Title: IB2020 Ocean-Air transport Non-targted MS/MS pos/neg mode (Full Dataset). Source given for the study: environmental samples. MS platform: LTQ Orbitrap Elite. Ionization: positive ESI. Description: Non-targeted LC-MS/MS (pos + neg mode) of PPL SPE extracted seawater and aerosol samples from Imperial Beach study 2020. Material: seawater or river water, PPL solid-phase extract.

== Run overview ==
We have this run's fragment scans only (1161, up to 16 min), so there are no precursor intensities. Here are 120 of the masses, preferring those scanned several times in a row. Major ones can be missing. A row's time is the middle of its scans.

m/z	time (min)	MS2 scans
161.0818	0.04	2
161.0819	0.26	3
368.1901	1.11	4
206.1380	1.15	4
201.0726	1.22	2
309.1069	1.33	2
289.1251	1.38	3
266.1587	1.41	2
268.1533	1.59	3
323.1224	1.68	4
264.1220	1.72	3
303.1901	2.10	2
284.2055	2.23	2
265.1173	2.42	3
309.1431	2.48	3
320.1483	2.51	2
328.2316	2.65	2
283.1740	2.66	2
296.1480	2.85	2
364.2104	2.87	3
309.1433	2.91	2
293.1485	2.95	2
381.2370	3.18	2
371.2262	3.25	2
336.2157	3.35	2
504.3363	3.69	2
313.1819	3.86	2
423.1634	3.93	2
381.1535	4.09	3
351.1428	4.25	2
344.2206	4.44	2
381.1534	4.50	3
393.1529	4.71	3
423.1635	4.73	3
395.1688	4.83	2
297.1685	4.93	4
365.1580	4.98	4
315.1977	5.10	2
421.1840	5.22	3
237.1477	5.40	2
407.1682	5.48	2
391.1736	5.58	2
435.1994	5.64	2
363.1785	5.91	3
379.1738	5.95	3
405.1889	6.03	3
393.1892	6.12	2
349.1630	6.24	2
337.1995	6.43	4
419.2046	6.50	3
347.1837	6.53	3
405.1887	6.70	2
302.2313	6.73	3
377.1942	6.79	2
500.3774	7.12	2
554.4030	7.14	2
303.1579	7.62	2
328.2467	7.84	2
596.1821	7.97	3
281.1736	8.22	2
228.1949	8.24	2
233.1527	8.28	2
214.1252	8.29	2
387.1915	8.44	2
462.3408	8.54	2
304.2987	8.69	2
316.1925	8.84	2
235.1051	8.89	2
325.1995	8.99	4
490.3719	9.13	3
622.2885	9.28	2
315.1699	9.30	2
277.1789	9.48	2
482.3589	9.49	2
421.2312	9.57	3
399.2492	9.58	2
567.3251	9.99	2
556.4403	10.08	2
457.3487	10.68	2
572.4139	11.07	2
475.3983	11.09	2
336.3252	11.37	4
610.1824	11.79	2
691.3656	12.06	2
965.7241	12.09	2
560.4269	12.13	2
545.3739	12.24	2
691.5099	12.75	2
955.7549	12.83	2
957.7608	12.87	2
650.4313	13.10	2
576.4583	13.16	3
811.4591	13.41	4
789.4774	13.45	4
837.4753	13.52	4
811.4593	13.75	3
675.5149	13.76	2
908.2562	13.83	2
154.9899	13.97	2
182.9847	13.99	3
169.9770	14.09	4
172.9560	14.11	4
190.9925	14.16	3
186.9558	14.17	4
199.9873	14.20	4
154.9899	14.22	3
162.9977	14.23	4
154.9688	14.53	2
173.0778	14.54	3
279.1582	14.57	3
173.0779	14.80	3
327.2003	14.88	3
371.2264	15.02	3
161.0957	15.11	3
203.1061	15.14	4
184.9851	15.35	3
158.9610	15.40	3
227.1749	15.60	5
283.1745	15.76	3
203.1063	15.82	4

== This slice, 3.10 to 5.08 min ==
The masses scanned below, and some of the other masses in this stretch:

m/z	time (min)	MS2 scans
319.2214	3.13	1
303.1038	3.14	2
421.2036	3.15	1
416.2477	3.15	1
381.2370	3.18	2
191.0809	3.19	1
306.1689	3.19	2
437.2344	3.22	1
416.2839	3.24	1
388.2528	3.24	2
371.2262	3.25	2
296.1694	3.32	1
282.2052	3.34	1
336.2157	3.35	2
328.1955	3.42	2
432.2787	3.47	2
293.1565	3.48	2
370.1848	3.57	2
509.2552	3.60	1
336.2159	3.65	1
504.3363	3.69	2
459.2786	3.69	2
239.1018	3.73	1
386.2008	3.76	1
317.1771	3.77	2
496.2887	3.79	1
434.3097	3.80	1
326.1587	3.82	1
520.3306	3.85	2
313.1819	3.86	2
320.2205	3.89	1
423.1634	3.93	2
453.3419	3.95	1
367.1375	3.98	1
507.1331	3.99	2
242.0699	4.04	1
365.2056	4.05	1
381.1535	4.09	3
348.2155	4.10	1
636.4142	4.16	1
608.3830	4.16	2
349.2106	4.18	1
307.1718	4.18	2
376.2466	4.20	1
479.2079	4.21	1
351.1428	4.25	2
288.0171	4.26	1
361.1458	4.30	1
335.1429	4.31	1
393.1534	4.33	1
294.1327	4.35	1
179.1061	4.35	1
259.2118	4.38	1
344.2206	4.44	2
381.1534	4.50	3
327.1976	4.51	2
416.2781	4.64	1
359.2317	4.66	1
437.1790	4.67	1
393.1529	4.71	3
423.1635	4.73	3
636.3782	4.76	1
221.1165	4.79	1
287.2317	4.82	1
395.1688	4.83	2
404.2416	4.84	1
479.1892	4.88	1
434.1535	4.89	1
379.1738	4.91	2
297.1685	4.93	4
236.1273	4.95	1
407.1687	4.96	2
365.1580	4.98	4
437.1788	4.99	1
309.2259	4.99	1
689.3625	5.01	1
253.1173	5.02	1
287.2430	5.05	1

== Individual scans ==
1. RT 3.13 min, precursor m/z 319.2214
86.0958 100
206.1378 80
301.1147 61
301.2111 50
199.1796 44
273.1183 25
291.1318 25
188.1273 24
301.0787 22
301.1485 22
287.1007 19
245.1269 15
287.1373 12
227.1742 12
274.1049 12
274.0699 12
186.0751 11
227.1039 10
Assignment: Mass differences fit H2O to 301.2111. Small ions: 86.0958 C5H12N+.

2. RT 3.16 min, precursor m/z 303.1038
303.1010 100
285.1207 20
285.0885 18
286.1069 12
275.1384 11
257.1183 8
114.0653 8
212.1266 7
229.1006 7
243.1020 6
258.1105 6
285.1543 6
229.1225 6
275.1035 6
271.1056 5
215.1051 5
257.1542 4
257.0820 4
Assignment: Reads as calcium adduct ion (CaC11H23N2O3S+).

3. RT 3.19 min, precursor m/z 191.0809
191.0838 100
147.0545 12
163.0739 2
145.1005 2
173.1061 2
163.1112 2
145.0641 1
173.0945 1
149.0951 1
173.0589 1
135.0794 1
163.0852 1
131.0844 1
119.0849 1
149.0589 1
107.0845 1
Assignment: Formula candidates: C10H11N2O2+, score 0.81. Under C10H11N2O2+: assigned ions: 147.0545 C8H7N2O+, 135.0794 C9H11O+.

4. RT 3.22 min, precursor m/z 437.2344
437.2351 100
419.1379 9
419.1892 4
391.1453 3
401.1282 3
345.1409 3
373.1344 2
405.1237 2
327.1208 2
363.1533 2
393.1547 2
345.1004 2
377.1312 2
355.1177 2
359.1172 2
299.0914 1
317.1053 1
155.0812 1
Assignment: Tentative composition C18H38NaO10+. Another ion of the same compound would help confirm this.

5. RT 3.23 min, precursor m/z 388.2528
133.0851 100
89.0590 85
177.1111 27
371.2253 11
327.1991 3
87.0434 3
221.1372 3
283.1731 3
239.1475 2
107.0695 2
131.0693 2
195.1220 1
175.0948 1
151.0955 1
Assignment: Mass differences fit NH3 to 371.2253. Fragments: 371.2253 C16H35O9+, 177.1111 C8H17O4+, 133.0851 C6H13O3+, 89.0590 C4H9O2+. [M+NH4]+ of C16H34O9, probably Octaethylene glycol, OCCOCCOCCOCCOCCOCCOCCOCCO. Likely class: Organooxygen compounds.
Candidates for C16H34O9 [M+NH4]+, with the chance of each: Octaethylene glycol, OCCOCCOCCOCCOCCOCCOCCOCCO 0.90 | not listed 0.10

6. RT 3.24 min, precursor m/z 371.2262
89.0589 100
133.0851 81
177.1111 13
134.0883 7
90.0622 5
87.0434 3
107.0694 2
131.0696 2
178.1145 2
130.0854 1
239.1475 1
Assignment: Elutes with scan 5, and together they fit one molecule, C16H34O9, as [M+NH4]+ there and [M+H]+ here. So this ion is probably C16H35O9+.

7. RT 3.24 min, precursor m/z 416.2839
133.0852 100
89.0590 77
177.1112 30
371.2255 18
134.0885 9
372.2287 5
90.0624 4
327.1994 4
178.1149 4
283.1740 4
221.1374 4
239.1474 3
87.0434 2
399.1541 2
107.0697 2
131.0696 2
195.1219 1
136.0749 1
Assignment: Mass differences fit C2H7N to 371.2255. Peaks explained: 177.1112 C8H17O4+, 133.0852 C6H13O3+, 89.0590 C4H9O2+. Likely formula C18H38O9 ([M+NH4]+, ion C18H42NO9+). Likely class: Organooxygen compounds.
Candidates for C18H38O9 [M+NH4]+, with the chance of each: 3,6,9,12,15,18,21,24-octaoxahexacosan-1-ol, CCOCCOCCOCCOCCOCCOCCOCCOCCO 0.41 | not listed 0.59

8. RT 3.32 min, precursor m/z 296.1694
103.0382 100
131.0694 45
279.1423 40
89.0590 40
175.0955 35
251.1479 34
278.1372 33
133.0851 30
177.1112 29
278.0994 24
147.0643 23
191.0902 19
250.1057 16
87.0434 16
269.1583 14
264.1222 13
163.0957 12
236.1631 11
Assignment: Mass differences fit NH3 to 279.1423, HCN to 269.1583, CH3NO to 251.1479. [M+NH4]+ of C12H22O7; best candidate, uncertain: 1,4,7,10,13,16-hexaoxacyclooctadecan-2-one, O=C1COCCOCCOCCOCCOCCO1.
Candidates for C12H22O7 [M+NH4]+, with the chance of each: 1,4,7,10,13,16-hexaoxacyclooctadecan-2-one, O=C1COCCOCCOCCOCCOCCO1 0.63 | not listed 0.37

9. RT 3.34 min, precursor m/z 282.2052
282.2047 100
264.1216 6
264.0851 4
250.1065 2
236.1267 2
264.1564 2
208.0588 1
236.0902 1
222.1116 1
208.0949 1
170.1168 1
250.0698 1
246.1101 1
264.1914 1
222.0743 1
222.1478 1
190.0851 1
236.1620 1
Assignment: Mass differences fit C2H6O to 236.1620. Tentative composition C16H28NO3+. This spectrum alone may not be enough to confirm it.

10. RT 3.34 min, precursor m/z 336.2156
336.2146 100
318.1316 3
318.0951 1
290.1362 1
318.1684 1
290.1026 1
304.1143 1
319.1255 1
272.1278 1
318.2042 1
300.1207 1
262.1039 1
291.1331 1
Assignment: Reads as calcium adduct ion (CaC13H34N3O4+).

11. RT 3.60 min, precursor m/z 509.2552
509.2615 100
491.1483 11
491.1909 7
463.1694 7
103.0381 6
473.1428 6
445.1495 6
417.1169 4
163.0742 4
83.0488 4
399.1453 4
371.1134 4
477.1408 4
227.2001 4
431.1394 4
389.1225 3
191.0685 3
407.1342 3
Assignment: Small ions: 103.0381 C4H7O3+, 83.0488 C5H7O+.

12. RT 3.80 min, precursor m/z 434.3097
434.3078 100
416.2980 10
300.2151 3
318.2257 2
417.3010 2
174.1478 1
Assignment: Tentative composition C22H44NO7+.
Candidates for C22H43NO7 [M+H]+, with the chance of each: CCC1OC(=O)C(C)C(O)C(C)C(O)C(C)(O)CC(C)CN(C)C(C)C(O)C1(C)O 0.47 | not listed 0.53

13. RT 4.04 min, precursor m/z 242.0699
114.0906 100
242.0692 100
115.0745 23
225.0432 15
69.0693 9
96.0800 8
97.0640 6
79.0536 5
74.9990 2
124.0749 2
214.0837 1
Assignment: Mass differences fit NH3 to 225.0432. Small ions: 115.0745 C6H11O2+, 114.0906 C6H12NO+, 97.0640 C6H9O+, 96.0800 C6H10N+, 69.0693 C5H9+.

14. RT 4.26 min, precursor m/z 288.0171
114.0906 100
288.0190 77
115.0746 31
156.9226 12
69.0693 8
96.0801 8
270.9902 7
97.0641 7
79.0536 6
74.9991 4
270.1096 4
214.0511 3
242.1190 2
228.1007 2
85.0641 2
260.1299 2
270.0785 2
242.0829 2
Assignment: Small ions: 97.0641 C6H9O+, 79.0536 C6H7+, 69.0693 C5H9+. Formula candidates: C12H12Cl2NO3+, score 0.49.

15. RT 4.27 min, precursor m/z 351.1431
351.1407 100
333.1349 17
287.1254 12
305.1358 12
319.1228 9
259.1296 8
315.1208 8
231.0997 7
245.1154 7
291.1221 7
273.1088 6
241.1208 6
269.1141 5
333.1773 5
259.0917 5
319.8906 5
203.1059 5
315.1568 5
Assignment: Mass differences fit 2 H2O to 315.1208, C2H4O2 to 291.1221. Likely formula C18H22O7 ([M+H]+, ion C18H23O7+).

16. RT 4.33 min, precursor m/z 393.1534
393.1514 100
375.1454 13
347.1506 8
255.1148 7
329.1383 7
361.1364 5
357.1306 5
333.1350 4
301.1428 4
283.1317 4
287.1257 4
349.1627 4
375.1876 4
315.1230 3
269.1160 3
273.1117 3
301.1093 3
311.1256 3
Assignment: Mass differences fit 2 H2O to 357.1306, CO2 to 349.1627. Fragment formulas: 357.1306 C20H21O6+, 301.1428 C18H21O4+. Likely formula C20H24O8 ([M+H]+, ion C20H25O8+).

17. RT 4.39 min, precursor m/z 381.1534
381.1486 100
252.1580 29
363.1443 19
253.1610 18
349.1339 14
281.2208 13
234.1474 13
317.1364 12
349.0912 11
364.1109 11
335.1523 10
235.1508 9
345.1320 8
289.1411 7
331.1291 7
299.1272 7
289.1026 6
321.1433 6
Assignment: Mass differences fit 2 H2O to 345.1320, CH2O2 + H2O to 317.1364.

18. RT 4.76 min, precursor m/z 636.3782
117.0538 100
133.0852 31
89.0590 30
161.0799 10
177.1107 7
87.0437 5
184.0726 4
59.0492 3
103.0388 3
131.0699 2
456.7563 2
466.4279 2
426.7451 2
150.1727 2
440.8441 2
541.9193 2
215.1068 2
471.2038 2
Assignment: Peaks explained: 161.0799 C7H13O4+, 133.0852 C6H13O3+, 117.0538 C5H9O3+, 89.0590 C4H9O2+. [M+NH4]+ of C27H54O15, probably COC(=O)COCCOCCOCCOCCOCCOCCOCCOCCOCCOCCOCCOCCO. Likely class: Carboxylic acids and derivatives.
Candidates for C27H54O15 [M+NH4]+, with the chance of each: COC(=O)COCCOCCOCCOCCOCCOCCOCCOCCOCCOCCOCCOCCO 0.73 | O=C(O)CCOCCOCCOCCOCCOCCOCCOCCOCCOCCOCCOCCOCCO 0.06 | not listed 0.21

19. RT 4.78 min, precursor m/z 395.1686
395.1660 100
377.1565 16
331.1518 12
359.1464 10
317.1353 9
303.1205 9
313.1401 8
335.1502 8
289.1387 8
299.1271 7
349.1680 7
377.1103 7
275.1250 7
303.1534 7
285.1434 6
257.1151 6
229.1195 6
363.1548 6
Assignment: Mass differences fit H2O to 377.1565, 2 H2O to 359.1464, CH2O2 + H2O to 331.1518. Fragments: 377.1565 C20H25O7+, 359.1464 C20H23O6+, 331.1518 C19H23O5+, 303.1205 C17H19O5+, 299.1271 C18H19O4+, 257.1151 C16H17O3+. Likely formula C20H26O8 ([M+H]+, ion C20H27O8+).

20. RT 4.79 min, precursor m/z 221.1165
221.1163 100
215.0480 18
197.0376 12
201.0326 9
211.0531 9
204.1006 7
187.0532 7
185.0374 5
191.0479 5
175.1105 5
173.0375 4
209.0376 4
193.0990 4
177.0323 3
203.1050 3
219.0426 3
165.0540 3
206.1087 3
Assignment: Mass differences fit H2O to 203.1050, CH2O2 to 175.1105, C4H8 to 165.0540. Composition C13H17O3+; not identified further. This scan alone may not settle the call.

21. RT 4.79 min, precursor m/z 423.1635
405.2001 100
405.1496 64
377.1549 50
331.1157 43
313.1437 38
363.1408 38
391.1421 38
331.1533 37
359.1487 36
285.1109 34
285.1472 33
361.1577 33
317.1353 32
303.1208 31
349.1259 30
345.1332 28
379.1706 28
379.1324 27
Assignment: Mass differences fit C2H4O2 to 363.1408.

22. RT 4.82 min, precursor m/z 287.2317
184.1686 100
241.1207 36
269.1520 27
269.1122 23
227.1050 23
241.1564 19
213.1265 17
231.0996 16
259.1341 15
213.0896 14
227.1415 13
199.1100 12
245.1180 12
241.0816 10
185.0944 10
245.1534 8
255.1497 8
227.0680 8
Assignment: Tentative composition C15H31N2O3+. This scan alone may not settle the call.

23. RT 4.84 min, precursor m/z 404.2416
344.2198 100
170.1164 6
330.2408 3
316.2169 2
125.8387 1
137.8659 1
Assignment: Mass differences fit C2H4O2 to 344.2198. Composition C23H34NO5+; not identified further. This scan alone may not settle the call.

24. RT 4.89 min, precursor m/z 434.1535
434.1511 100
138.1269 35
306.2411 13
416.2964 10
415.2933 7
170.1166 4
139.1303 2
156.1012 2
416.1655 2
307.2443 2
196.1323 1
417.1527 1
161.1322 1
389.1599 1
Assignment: Small ions: 170.1166 C9H16NO2+, 156.1012 C8H14NO2+, 138.1269 C9H16N+.

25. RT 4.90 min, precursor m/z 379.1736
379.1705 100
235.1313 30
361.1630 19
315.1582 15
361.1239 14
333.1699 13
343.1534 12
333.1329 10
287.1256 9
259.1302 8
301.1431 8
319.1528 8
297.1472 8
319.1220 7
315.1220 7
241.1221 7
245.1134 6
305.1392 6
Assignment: Mass differences fit H2O to 361.1630, C2H4O2 to 319.1528, CH2O2 + H2O to 315.1582. Formula candidates: C21H23N4O3+, score 0.14.

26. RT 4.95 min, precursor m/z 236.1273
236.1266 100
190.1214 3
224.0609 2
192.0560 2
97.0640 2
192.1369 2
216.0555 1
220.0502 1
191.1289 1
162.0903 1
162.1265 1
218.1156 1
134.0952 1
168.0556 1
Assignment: Mass differences fit H2O to 218.1156, CO2 to 192.1369, CH2O2 to 190.1214, C2H2O3 to 162.1265. Fragments: 190.1214 C12H16NO+, 97.0640 C6H9O+. Likely formula C13H17NO3 ([M+H]+, ion C13H18NO3+).

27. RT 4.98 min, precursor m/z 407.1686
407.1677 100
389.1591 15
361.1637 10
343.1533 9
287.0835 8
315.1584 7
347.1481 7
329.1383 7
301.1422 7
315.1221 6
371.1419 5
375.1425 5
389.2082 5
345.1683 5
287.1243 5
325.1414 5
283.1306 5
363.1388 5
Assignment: Mass differences fit CH4O to 375.1425, CH2O2 to 361.1637, C2H4O2 to 347.1481, CH2O2 + H2O to 343.1533. Fragments: 361.1637 C20H25O6+, 347.1481 C19H23O6+, 315.1584 C19H23O4+, 301.1422 C18H21O4+. Likely formula C21H26O8 ([M+H]+, ion C21H27O8+).

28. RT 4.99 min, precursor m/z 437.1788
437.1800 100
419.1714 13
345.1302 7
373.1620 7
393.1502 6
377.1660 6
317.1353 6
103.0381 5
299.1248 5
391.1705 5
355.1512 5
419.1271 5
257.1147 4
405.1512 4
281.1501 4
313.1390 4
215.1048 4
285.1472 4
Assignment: Mass differences fit CH4O to 405.1512, CH2O2 + H2O to 373.1620, C6H12O6 to 257.1147. Composition C22H29O9+; not identified further.

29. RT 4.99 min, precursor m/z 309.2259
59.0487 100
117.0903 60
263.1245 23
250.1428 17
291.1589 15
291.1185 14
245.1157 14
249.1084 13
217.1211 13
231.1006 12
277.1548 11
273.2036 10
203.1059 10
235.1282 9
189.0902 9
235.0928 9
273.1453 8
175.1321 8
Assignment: Mass differences fit 2 H2O to 273.2036. Assigned product ions: 117.0903 C6H13O2+, 59.0487 C3H7O+. Likely formula C15H32O6 ([M+H]+, ion C15H33O6+).

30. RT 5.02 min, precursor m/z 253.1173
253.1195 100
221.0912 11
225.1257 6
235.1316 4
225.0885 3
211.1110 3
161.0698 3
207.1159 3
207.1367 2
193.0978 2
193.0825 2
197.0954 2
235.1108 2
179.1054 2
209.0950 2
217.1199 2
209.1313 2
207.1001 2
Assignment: Mass differences fit CH4O to 221.0912.

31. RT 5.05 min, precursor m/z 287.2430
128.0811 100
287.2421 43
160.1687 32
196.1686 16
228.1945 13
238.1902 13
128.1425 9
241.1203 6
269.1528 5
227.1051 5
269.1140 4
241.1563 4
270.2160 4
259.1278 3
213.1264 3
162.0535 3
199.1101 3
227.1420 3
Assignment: Likely formula C14H30N4O2 ([M+H]+, ion C14H31N4O2+).

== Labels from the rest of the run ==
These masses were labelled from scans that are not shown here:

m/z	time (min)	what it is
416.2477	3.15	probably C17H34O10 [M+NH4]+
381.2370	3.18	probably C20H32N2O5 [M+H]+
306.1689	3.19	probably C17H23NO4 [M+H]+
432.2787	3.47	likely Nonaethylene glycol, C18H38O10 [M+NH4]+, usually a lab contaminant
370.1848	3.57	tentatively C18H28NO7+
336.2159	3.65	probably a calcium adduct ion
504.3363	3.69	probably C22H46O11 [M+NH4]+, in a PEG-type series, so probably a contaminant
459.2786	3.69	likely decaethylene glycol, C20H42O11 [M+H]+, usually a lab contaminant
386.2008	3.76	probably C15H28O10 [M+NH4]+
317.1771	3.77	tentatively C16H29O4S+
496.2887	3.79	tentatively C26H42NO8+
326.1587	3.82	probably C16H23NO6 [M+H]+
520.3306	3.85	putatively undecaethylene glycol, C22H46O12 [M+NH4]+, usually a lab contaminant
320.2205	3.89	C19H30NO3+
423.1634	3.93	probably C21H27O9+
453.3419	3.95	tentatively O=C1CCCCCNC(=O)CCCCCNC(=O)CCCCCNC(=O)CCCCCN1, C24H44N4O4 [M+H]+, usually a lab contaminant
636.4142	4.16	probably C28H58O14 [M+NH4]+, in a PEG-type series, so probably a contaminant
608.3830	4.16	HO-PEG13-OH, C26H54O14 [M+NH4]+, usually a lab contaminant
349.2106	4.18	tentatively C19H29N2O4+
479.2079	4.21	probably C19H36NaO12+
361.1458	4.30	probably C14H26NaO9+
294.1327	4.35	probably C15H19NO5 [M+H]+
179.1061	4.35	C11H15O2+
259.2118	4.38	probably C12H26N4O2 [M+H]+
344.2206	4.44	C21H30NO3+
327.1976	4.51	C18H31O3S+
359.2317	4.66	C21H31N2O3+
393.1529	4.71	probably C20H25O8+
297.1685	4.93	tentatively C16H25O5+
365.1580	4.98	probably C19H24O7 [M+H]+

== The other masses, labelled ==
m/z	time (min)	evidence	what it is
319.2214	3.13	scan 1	unknown
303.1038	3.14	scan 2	probably a calcium adduct ion
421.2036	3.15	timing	probably [M+Na]+ of the molecule that gives 416.2477 (C17H34O10)
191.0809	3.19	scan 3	unknown
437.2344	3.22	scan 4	tentatively C18H38NaO10+
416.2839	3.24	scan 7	probably C18H38O9 [M+NH4]+, in a PEG-type series, so probably a contaminant
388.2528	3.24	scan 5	likely Octaethylene glycol, C16H34O9 [M+NH4]+, usually a lab contaminant
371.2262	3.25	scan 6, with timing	probably [M+H]+ of the molecule that gives 388.2528 (likely Octaethylene glycol), usually a lab contaminant
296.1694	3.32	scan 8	tentatively 1,4,7,10,13,16-hexaoxacyclooctadecan-2-one, C12H22O7 [M+NH4]+, usually a lab contaminant
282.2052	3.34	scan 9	tentatively C16H28NO3+
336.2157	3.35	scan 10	probably a calcium adduct ion
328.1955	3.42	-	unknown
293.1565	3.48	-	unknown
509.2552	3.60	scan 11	unknown
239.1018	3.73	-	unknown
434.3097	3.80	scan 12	tentatively C22H44NO7+
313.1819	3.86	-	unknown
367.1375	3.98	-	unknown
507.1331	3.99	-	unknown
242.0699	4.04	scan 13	unknown
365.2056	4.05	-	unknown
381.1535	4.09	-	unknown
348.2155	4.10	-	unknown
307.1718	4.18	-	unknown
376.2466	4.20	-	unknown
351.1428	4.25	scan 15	probably C18H22O7 [M+H]+
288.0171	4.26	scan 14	unknown
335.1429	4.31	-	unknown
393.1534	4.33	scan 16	probably C20H24O8 [M+H]+
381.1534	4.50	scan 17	unknown
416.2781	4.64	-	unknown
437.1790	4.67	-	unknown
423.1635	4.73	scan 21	unknown
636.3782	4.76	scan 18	likely COC(=O)COCCOCCOCCOCCOCCOCCOCCOCCOCCOCCOCCOCCO, C27H54O15 [M+NH4]+, usually a lab contaminant
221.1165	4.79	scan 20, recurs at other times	probably C13H17O3+ (perhaps background, or a peak's tail)
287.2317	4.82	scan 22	tentatively C15H31N2O3+
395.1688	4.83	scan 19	probably C20H26O8 [M+H]+
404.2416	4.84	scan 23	probably C23H34NO5+
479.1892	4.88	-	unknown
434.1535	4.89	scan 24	unknown
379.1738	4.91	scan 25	unknown
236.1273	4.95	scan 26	probably C13H17NO3 [M+H]+
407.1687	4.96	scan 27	probably C21H26O8 [M+H]+
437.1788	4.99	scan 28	probably C22H29O9+
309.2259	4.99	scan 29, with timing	probably C15H32O6 [M+H]+, though it may just be [M+Na]+ of the molecule that gives 287.2430 (C14H30N4O2)
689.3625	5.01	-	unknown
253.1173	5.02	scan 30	unknown
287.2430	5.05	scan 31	probably C14H30N4O2 [M+H]+

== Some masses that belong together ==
- At 3.15 min, 2 masses probably come from one molecule, C17H34O10: 416.2477 [M+NH4]+ and 421.2036 [M+Na]+.
- At 3.24 min, 2 masses probably come from one molecule, likely Octaethylene glycol (C16H34O9), usually a lab contaminant: 388.2528 [M+NH4]+ and 371.2262 [M+H]+.